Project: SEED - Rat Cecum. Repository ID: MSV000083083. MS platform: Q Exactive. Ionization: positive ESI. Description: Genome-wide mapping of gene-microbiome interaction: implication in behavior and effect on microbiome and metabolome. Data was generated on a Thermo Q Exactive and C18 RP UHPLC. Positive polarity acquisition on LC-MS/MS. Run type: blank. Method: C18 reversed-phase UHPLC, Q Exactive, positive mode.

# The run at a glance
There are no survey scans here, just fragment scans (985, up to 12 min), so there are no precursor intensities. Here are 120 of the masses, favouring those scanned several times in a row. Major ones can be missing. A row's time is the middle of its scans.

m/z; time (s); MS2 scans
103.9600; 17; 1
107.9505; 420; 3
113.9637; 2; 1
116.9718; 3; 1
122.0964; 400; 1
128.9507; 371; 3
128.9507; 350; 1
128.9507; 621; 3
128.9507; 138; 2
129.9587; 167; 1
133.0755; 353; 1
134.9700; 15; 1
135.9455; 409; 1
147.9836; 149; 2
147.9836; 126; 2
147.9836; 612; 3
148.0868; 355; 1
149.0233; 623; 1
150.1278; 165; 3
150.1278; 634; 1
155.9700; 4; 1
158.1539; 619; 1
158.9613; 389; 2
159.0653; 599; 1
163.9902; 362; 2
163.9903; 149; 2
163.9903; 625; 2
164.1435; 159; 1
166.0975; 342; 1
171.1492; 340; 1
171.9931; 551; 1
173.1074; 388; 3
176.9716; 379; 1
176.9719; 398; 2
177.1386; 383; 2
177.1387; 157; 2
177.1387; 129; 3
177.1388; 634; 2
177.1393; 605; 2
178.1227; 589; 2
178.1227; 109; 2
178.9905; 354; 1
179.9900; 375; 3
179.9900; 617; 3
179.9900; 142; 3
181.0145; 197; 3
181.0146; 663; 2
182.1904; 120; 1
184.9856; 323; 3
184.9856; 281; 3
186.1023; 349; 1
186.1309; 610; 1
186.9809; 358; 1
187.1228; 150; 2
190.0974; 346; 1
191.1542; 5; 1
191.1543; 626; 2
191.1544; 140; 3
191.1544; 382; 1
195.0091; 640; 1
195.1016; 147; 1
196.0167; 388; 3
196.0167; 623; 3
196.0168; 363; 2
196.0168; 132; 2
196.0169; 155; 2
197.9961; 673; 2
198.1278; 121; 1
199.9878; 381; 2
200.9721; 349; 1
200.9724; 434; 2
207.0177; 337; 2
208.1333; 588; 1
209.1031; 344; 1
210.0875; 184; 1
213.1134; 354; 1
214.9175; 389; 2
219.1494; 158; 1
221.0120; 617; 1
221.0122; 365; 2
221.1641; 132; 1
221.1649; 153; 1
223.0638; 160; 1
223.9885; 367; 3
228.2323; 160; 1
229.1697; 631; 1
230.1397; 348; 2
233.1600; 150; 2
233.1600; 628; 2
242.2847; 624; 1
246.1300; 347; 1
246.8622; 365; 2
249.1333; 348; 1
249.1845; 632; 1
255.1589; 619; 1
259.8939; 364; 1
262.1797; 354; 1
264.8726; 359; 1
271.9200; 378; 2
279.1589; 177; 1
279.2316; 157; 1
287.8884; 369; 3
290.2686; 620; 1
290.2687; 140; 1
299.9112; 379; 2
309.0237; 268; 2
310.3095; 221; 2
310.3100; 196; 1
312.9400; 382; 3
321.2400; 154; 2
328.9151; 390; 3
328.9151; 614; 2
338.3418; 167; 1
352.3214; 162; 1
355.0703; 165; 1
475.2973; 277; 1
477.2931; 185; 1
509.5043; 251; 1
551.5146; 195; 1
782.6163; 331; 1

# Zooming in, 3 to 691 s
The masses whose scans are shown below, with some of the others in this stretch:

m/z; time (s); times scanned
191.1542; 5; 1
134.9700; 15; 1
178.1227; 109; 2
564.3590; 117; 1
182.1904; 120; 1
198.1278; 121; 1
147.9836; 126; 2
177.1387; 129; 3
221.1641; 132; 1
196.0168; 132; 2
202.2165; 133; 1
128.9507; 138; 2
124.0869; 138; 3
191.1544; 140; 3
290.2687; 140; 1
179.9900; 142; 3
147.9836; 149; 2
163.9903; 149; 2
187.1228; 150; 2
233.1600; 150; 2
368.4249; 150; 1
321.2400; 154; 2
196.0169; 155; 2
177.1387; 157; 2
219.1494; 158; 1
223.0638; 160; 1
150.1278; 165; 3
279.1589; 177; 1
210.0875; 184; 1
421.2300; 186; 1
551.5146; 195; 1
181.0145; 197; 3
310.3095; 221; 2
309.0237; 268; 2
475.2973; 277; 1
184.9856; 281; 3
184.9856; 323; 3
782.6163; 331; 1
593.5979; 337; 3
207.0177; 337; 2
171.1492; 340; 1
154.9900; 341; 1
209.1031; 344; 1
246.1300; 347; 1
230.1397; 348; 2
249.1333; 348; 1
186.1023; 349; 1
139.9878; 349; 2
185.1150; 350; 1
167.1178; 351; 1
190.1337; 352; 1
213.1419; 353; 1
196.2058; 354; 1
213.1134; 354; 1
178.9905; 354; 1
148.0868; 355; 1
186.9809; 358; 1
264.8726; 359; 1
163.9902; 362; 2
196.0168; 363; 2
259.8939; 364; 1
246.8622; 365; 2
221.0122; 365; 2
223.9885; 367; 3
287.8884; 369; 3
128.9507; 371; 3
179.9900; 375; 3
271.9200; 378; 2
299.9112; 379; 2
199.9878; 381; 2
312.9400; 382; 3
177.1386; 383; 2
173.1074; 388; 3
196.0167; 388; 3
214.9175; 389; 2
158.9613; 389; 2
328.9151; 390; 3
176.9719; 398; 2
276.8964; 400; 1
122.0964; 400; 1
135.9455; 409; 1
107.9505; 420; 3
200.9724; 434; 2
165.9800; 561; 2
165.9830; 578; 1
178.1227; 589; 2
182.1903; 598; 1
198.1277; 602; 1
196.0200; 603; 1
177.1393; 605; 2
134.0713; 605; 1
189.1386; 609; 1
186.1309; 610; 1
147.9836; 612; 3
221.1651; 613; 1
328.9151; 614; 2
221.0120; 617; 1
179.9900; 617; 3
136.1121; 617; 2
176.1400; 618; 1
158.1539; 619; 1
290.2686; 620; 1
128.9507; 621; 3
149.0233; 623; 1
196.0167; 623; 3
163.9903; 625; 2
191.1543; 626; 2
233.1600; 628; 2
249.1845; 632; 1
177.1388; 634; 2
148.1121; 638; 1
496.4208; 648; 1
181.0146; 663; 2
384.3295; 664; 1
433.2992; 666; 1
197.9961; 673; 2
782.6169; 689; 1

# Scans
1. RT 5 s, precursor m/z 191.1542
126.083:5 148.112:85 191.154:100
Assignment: C12H19N2+; most likely C12H18N2 as [M+H]+. No structure assigned. A better scan would help confirm this. Estimated probability 0.84.
Fragment ions: 148.112 = C10H14N+ (loss of C2H5N); 191.154 = C12H19N2+ (precursor)

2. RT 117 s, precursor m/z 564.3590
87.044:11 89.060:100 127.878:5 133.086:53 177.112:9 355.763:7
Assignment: [M+NH4]+ of C24H50O13, probably dodecaethylene glycol, OCCOCCOCCOCCOCCOCCOCCOCCOCCOCCOCCOCCO. Estimated probability 0.86. Class: Organooxygen compounds.
Fragment ions: 87.044 = C4H7O2+; 89.060 = C4H9O2+ from *CCOCCO; 133.086 = C6H13O3+ from *CCOCCOCCO; 177.112 = C8H17O4+ from *CCOCCOCCOCCO
Chance of each structure for C24H50O13 [M+NH4]+: dodecaethylene glycol, OCCOCCOCCOCCOCCOCCOCCOCCOCCOCCOCCOCCO: 0.86; none of these: 0.14

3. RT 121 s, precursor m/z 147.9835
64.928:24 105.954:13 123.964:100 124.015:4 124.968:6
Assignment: Reads as inorganic or metal-containing ion. Estimated probability 0.80.

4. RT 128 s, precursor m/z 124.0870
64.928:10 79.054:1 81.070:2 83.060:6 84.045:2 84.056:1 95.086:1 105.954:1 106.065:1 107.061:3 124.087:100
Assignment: Ion formula probably C6H10N3+. Possibly formed in the source.

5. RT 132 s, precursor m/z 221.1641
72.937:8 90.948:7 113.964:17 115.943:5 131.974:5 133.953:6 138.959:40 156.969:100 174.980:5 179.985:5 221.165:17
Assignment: Reads as inorganic or metal-containing ion. Estimated probability 0.80.

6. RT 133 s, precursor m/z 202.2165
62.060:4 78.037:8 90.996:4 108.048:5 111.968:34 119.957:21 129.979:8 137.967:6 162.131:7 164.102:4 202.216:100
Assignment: Reads as inorganic or metal-containing ion. Estimated probability 0.80.

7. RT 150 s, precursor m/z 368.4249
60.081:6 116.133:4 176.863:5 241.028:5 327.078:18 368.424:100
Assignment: Ion formula probably C25H54N+.

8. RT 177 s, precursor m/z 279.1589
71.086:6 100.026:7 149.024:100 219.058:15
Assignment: C16H23O4+; most likely C16H22O4 as [M+H]+. No structure assigned. Estimated probability 0.84. Class: Benzene and substituted derivatives.
Fragment ions: 71.086 = C5H11+; 149.024 = C8H5O3+
Chance of each structure for C16H22O4 [M+H]+: Octyl hydrogen phthalate, CCCCCCCCOC(=O)c1ccccc1C(=O)O: 0.35; MEHP, CCCCC(CC)COC(=O)c1ccccc1C(=O)O: 0.09; Diisobutyl phthalate, CC(C)COC(=O)c1ccccc1C(=O)OCC(C)C: 0.07; Dibutyl phthalate, CCCCOC(=O)c1ccccc1C(=O)OCCCC: 0.06; 2-Methyl butyl propyl phthalate, CCCOC(=O)c1ccccc1C(=O)OCC(C)CC: 0.05; none of these: 0.38

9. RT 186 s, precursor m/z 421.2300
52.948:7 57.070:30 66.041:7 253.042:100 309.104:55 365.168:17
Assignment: Precursor loses C4H8 to 365.168. Candidate ion formulas, none certain: C26H33N2OS+, score 0.36. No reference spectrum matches.

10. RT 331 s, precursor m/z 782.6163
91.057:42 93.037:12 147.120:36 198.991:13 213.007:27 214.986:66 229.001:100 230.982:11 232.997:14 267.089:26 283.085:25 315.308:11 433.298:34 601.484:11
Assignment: Formula: undetermined. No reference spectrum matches.

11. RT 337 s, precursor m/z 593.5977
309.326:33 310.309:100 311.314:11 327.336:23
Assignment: [M+H]+ of C38H76N2O2; a weak lead is CCCCCCCCCCCCCCCCCC(=O)NCCNC(=O)CCCCCCCCCCCCCCCCC or something close to it. Estimated probability 0.52. Class: Fatty Acyls.
Fragment ions: 309.326 = C20H41N2+; 310.309 = C20H40NO+; 327.336 = C20H43N2O+
Chance of each structure for C38H76N2O2 [M+H]+: CCCCCCCCCCCCCCCCCC(=O)NCCNC(=O)CCCCCCCCCCCCCCCCC: 0.49; none of these: 0.51

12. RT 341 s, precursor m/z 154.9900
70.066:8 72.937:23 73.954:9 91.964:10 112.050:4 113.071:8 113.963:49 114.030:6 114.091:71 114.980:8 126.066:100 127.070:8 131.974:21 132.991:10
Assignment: Likely iron adduct ion: FeC4H7N2O+. A better scan would help confirm this. Estimated probability 0.92.

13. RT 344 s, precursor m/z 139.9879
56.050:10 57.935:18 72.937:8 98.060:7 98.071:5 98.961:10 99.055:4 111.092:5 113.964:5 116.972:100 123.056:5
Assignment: Reads as inorganic or metal-containing ion. Estimated probability 0.80.

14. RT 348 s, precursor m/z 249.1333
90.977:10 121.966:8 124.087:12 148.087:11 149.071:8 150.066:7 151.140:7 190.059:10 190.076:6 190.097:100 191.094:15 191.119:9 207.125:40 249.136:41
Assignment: Ion formula probably C12H17N4O2+. Another ion of the same compound would help confirm this. Estimated probability 0.68.
Fragment ions: 124.087 = C6H10N3+; 148.087 = C8H10N3+; 149.071 = C8H9N2O+; 150.066 = C7H8N3O+ (loss of C5H9NO); 190.097 = C10H12N3O+ (loss of C2H5NO); 207.125 = C10H15N4O+ (loss of C2H2O); 249.136 = C12H17N4O2+ (precursor)

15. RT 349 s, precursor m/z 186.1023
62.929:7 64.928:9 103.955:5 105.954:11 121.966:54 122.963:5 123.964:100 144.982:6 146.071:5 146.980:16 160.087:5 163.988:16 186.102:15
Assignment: Ion formula probably C11H12N3+. Another ion of the same compound would help confirm this. Some main peaks are unassigned, so the spectrum may be mixed.

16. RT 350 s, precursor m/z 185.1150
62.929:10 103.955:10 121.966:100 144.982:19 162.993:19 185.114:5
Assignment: Reads as inorganic or metal-containing ion. Estimated probability 0.80.

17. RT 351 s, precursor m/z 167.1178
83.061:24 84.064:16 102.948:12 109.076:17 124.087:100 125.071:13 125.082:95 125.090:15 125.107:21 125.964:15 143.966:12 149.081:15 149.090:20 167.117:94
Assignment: Precursor loses C2H2O to 125.107, C3H6 to 125.071. Formula: undetermined. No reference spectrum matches.

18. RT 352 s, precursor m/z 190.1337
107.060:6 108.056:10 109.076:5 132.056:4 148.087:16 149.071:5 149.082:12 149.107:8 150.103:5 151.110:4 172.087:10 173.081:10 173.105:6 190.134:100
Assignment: Ion formula probably C11H16N3+. Another ion of the same compound would help confirm this. Estimated probability 0.88.
Fragment ions: 107.060 = C6H7N2+ (loss of C5H9N); 108.056 = C5H6N3+ (loss of C6H10); 109.076 = C6H9N2+ (loss of C5H7N); 132.056 = C7H6N3+ (loss of C4H10); 148.087 = C8H10N3+ (loss of C3H6); 149.107 = C9H13N2+ (loss of C2H3N); 150.103 = C8H12N3+ (loss of C3H4); 151.110 = C8H13N3+•; 190.134 = C11H16N3+ (precursor)

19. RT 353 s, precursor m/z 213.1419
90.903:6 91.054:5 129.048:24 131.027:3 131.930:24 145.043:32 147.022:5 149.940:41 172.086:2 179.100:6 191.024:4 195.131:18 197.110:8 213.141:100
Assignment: Precursor loses H2O to 195.131. Formula: undetermined. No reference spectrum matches.

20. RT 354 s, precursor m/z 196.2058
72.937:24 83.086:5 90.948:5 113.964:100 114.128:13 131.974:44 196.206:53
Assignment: Reads as inorganic or metal-containing ion. Estimated probability 0.80.

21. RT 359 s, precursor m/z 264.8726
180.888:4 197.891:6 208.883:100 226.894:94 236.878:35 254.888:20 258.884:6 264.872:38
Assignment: Reads as inorganic or metal-containing ion. Estimated probability 0.80.

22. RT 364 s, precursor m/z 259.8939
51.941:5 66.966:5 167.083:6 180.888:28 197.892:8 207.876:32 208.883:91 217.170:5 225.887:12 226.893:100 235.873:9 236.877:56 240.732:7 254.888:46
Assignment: Reads as inorganic or metal-containing ion. Estimated probability 0.80.

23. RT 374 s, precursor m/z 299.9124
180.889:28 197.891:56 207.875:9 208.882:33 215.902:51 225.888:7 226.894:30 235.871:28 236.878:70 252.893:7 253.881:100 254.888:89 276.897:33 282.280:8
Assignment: Reads as inorganic or metal-containing ion. Estimated probability 0.80.

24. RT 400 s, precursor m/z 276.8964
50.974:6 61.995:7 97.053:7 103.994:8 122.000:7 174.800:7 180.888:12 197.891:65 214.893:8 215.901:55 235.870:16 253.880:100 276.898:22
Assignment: Reads as inorganic or metal-containing ion. Estimated probability 0.80.

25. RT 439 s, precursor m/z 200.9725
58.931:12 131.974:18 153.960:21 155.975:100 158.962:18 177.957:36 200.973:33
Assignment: Reads as inorganic or metal-containing ion. Estimated probability 0.80.

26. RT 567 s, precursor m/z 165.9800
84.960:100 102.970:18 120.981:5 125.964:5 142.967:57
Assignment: Reads as inorganic or metal-containing ion. Estimated probability 0.80.

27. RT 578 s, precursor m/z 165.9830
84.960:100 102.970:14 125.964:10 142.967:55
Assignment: Reads as inorganic or metal-containing ion. Estimated probability 0.80.

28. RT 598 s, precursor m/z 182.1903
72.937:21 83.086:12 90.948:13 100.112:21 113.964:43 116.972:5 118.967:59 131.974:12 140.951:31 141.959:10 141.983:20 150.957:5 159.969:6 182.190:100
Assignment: Ion formula C12H24N+; adduct and structure open. Some main peaks are unassigned, so the spectrum may be mixed.

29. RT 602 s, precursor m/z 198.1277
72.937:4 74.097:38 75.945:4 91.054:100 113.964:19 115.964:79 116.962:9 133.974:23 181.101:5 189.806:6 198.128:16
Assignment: Ion formula C14H16N+; adduct and structure open.

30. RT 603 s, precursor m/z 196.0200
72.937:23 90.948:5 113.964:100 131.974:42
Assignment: Reads as inorganic or metal-containing ion. Estimated probability 0.80.

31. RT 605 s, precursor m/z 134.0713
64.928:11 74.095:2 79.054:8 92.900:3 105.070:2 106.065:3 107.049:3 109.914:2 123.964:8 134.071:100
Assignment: Formula: undetermined. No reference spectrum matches.

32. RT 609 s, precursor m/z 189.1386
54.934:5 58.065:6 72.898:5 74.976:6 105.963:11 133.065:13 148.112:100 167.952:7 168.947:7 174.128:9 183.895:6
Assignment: Ion formula probably C12H17N2+. Estimated probability 0.84.
Fragment ions: 58.065 = C3H8N+; 148.112 = C10H14N+ (loss of C2H3N)

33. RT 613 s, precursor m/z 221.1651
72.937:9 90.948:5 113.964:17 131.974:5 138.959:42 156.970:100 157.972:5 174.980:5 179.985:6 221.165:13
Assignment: Reads as inorganic or metal-containing ion. Estimated probability 0.80.

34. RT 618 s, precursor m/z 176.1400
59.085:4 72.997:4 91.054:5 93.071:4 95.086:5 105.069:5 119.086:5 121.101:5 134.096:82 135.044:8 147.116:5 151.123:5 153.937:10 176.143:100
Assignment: Formula: undetermined. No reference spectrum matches.

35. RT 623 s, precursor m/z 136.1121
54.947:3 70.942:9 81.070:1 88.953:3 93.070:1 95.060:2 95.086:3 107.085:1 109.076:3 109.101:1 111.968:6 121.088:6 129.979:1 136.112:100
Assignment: Ion formula C9H14N+; adduct and structure open.

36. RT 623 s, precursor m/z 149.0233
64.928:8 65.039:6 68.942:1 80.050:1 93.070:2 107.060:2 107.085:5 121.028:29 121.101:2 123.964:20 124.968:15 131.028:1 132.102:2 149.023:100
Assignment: Ion formula C8H5O3+; adduct and structure open.

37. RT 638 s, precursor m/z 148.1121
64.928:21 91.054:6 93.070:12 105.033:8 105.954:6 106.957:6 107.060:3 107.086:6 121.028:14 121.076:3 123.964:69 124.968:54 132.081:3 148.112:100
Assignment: Ion formula probably C10H14N+. The call may need more than this one scan.

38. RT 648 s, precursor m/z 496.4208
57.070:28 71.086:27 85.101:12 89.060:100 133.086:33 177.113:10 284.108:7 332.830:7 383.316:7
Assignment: [M+NH4]+ of C26H54O7; a weak lead is 3,6,9,12,15,18-Hexaoxadotriacontan-1-ol, CCCCCCCCCCCCCCOCCOCCOCCOCCOCCOCCO or something close to it. Estimated probability 0.52. Class: Organooxygen compounds.
Fragment ions: 57.070 = C4H9+; 71.086 = C5H11+; 85.101 = C6H13+; 383.316 = C23H43O4+
Chance of each structure for C26H54O7 [M+NH4]+: 3,6,9,12,15,18-Hexaoxadotriacontan-1-ol, CCCCCCCCCCCCCCOCCOCCOCCOCCOCCOCCO: 0.35; none of these: 0.65

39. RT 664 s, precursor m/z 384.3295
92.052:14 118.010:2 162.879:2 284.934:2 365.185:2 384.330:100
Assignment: Candidate ion formulas, none certain: C23H46NOS+, score 0.10. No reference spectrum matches.

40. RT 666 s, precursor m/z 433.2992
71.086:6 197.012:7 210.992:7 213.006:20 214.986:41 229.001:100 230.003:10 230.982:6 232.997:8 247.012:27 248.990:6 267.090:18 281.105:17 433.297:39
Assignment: Formula: undetermined. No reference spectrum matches.

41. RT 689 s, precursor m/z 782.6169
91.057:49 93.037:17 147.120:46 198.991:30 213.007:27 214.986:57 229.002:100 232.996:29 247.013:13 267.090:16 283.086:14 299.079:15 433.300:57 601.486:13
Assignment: Formula: undetermined. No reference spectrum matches.

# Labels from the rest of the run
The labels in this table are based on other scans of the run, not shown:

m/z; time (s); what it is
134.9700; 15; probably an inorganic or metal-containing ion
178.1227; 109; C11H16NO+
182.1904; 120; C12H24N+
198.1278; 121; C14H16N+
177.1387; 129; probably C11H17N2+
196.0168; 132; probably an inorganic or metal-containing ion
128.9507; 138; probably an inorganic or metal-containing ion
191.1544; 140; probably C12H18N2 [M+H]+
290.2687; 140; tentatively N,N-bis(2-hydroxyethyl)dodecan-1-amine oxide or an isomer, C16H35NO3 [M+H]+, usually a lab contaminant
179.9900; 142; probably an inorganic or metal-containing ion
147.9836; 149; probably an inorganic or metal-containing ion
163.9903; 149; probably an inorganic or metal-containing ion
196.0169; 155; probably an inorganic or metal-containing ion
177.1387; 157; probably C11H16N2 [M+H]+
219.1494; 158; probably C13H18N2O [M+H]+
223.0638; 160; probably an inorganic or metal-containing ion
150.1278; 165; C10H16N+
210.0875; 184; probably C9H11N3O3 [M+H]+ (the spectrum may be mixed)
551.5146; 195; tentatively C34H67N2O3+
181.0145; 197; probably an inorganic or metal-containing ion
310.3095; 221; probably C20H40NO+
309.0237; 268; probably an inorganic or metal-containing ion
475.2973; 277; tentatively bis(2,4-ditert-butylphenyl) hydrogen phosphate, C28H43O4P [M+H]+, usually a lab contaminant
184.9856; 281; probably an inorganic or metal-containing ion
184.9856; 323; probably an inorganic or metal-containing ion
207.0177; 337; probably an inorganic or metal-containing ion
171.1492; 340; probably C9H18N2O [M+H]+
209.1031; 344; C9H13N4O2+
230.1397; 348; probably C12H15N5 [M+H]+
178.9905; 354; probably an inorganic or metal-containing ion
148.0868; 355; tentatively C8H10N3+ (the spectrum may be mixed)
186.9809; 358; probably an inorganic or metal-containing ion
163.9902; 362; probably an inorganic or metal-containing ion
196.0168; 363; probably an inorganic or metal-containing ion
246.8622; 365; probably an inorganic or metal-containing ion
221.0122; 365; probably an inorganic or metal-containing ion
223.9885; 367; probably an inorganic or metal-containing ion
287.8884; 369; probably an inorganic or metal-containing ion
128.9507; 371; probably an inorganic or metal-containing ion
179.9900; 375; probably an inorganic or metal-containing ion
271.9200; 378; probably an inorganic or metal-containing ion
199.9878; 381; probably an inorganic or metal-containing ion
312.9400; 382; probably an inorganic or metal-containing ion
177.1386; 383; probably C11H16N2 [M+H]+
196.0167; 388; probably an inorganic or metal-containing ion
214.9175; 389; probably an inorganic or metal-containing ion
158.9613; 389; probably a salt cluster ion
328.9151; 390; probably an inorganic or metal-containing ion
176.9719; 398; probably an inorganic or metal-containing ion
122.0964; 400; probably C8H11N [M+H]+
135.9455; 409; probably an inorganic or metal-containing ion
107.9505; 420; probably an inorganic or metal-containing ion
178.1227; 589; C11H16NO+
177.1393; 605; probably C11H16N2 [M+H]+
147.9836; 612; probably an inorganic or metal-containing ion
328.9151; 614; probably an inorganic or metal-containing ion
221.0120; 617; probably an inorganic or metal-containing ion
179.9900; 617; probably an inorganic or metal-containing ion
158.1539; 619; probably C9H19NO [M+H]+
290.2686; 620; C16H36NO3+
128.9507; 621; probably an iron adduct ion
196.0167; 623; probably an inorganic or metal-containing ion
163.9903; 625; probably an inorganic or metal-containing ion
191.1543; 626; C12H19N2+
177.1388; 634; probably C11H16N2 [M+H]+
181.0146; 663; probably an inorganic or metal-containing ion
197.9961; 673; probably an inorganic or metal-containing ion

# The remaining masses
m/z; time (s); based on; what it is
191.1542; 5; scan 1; probably C12H18N2 [M+H]+
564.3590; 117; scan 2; likely dodecaethylene glycol, C24H50O13 [M+NH4]+, usually a lab contaminant
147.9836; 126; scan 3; probably an inorganic or metal-containing ion
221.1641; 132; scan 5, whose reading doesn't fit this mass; not assigned
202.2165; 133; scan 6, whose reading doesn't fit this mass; not assigned
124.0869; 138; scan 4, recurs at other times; tentatively C6H10N3+ (perhaps background, or a peak's tail)
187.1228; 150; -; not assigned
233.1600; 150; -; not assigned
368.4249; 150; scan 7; tentatively C25H54N+
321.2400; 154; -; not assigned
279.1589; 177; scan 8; probably C16H22O4 [M+H]+
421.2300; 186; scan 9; not assigned
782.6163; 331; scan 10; not assigned
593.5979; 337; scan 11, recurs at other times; tentatively CCCCCCCCCCCCCCCCCC(=O)NCCNC(=O)CCCCCCCCCCCCCCCCC or an isomer, C38H76N2O2 [M+H]+, usually a lab contaminant (perhaps background, or a peak's tail)
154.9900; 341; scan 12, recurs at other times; probably an iron adduct ion (perhaps background, or a peak's tail)
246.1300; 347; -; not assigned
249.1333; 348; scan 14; tentatively C12H17N4O2+
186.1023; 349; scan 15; tentatively C11H12N3+ (the spectrum may be mixed)
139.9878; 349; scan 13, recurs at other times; probably an inorganic or metal-containing ion (perhaps background, or a peak's tail)
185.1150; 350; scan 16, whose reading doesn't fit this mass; not assigned
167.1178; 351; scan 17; not assigned
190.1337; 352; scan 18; tentatively C11H16N3+
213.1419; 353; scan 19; not assigned
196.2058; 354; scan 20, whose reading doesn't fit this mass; not assigned
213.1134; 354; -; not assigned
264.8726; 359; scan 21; probably an inorganic or metal-containing ion
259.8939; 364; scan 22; probably an inorganic or metal-containing ion
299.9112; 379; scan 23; probably an inorganic or metal-containing ion
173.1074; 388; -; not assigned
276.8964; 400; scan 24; probably an inorganic or metal-containing ion
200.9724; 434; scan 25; probably an inorganic or metal-containing ion
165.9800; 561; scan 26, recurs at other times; probably an inorganic or metal-containing ion (perhaps background, or a peak's tail)
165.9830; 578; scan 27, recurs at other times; probably an inorganic or metal-containing ion (perhaps background, or a peak's tail)
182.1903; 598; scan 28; probably C12H24N+ (the spectrum may be mixed)
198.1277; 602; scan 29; probably C14H16N+
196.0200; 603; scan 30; probably an inorganic or metal-containing ion
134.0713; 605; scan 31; not assigned
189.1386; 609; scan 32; tentatively C12H17N2+
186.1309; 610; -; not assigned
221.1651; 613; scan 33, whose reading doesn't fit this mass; not assigned
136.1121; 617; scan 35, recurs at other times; probably C9H14N+ (perhaps background, or a peak's tail)
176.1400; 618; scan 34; not assigned
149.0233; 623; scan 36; probably C8H5O3+
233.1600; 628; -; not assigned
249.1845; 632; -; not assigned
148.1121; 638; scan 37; tentatively C10H14N+
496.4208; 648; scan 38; tentatively 3,6,9,12,15,18-Hexaoxadotriacontan-1-ol or an isomer, C26H54O7 [M+NH4]+, usually a lab contaminant
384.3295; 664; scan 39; not assigned
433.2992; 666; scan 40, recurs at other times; not assigned (perhaps background, or a peak's tail)
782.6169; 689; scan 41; not assigned